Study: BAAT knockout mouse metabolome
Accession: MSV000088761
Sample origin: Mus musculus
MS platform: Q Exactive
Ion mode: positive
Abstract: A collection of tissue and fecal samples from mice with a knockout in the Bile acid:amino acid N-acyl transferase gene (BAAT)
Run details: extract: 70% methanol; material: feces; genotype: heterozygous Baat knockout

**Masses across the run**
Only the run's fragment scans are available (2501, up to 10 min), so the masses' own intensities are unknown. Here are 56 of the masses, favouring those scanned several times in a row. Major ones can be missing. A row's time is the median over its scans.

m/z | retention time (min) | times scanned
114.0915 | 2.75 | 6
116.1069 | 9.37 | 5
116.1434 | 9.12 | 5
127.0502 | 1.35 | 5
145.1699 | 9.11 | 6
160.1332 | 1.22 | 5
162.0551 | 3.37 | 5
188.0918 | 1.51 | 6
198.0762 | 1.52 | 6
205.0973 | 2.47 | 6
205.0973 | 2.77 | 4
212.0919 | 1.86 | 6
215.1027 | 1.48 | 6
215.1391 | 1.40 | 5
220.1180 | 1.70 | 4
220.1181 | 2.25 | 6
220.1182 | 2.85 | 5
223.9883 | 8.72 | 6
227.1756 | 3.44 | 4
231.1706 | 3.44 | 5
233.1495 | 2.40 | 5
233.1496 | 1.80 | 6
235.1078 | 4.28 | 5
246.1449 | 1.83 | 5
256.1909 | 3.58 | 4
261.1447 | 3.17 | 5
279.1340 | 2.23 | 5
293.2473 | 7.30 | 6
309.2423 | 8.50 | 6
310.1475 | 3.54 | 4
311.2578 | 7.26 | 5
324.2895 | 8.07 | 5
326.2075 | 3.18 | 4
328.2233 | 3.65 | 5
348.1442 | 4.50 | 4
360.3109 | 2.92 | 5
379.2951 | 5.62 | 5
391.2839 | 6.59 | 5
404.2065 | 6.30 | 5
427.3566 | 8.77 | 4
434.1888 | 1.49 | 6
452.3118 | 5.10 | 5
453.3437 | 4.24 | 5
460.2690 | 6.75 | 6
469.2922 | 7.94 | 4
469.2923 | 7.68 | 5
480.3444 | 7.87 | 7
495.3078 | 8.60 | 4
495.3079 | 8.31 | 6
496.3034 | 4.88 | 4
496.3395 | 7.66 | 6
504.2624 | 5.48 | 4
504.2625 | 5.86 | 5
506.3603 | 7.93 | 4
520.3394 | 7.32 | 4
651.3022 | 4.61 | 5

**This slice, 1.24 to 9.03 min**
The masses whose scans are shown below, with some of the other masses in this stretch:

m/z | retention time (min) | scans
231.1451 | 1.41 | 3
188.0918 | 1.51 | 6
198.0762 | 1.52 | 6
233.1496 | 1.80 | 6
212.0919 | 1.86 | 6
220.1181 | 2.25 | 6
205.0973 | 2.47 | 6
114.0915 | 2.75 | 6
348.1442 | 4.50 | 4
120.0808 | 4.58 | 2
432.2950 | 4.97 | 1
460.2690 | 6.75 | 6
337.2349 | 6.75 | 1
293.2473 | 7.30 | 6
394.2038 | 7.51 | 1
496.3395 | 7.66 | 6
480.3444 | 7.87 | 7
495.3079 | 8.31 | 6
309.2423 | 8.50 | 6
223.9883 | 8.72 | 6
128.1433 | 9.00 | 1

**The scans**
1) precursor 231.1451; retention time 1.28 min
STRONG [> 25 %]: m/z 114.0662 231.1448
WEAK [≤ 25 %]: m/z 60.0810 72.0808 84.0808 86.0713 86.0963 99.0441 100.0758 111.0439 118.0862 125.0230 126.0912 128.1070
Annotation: Likely formula C9H18N4O3 ([M+H]+, ion C9H19N4O3+). Likely class: Carboxylic acids and derivatives.
Fragment ions:
- 72.0808 = C4H10N+
- 84.0808 = C5H10N+
- 86.0963 = C5H12N+
- 114.0662 = C4H8N3O+
- 118.0862 = C5H12NO2+
- 125.0230 = C6H5O3+
- 126.0912 = C7H12NO+
- 128.1070 = C7H14NO+
- 231.1448 = C9H19N4O3+ precursor

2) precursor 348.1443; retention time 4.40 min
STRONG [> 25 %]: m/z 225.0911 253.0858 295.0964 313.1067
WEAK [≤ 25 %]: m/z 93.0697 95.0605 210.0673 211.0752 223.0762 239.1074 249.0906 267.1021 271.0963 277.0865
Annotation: Tentatively O=C(O)CCc1ccc(O)c(-c2cc(CCC(=O)O)ccc2O)c1 (C18H18O6, [M+NH4]+). Likely class: Phenylpropanoic acids.
Possible structures for C18H18O6 [M+NH4]+ (probability):
- O=C(O)CCc1ccc(O)c(-c2cc(CCC(=O)O)ccc2O)c1 0.67
- O=C(O)CCc1ccc(Oc2cc(CCC(=O)O)ccc2O)cc1 0.05
- other 0.28
Fragment ions:
- 211.0752 = C14H11O2+
- 225.0911 = C15H13O2+
- 249.0906 = C17H13O2+
- 253.0858 = C16H13O3+
- 267.1021 = C17H15O3+
- 271.0963 = C16H15O4+
- 277.0865 = C18H13O3+
- 295.0964 = C18H15O4+
- 313.1067 = C18H17O5+

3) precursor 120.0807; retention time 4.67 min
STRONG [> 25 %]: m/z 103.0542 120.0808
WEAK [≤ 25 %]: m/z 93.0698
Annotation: Composition C8H10N+; not identified further. This scan alone may not settle the call.
Fragment ions:
- 93.0698 = C7H9+
- 103.0542 = C8H7+
- 120.0808 = C8H10N+ precursor

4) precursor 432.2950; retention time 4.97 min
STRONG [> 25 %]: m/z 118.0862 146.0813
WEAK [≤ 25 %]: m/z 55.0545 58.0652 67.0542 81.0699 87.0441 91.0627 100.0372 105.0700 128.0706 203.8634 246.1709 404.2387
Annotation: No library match. Candidate ion formulas, none certain: C22H42NO7+ 0.74. If C22H42NO7+: assigned ions: 146.0813 C6H12NO3+, 128.0706 C6H10NO2+, 118.0862 C5H12NO2+, 105.0700 C8H9+, 87.0441 C4H7O2+, 58.0652 C3H8N+, 55.0545 C4H7+.

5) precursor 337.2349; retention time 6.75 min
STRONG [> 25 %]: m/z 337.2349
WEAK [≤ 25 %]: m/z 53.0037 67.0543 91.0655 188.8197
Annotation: Composition C18H34NaO4+; not identified further. This ion alone may not settle the call.

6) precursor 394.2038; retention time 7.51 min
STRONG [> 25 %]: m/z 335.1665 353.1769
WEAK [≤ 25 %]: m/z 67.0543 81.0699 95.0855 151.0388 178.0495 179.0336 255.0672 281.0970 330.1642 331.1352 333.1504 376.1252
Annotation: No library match. No formula scored well. Fragments with one fitting formula: 95.0855 C7H11+, 81.0699 C6H9+, 67.0543 C5H7+.

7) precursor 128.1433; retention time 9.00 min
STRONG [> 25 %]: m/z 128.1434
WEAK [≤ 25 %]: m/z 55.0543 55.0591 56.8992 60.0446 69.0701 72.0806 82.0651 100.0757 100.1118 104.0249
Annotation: Composition C8H18N+; not identified further.

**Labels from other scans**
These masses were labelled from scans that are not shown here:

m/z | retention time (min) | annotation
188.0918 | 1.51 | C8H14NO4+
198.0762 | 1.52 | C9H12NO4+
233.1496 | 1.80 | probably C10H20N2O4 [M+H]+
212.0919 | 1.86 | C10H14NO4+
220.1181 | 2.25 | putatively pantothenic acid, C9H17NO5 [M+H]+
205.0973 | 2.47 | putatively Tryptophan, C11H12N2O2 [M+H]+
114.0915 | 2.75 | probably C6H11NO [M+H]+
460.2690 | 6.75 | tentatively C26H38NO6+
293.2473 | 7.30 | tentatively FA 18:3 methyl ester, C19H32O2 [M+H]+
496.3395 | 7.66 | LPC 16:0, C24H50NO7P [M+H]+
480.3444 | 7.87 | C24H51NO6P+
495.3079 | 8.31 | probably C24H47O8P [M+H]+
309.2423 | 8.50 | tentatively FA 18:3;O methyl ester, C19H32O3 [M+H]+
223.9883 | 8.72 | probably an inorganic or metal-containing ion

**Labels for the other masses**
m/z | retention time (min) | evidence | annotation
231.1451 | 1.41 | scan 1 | probably C9H18N4O3 [M+H]+
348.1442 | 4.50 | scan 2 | tentatively O=C(O)CCc1ccc(O)c(-c2cc(CCC(=O)O)ccc2O)c1, C18H18O6 [M+NH4]+
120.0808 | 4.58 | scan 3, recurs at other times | probably C8H10N+ (perhaps background, or a peak's tail)
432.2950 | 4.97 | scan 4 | unknown
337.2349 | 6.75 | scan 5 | probably C18H34NaO4+
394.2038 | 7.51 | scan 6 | unknown
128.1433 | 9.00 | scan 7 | probably C8H18N+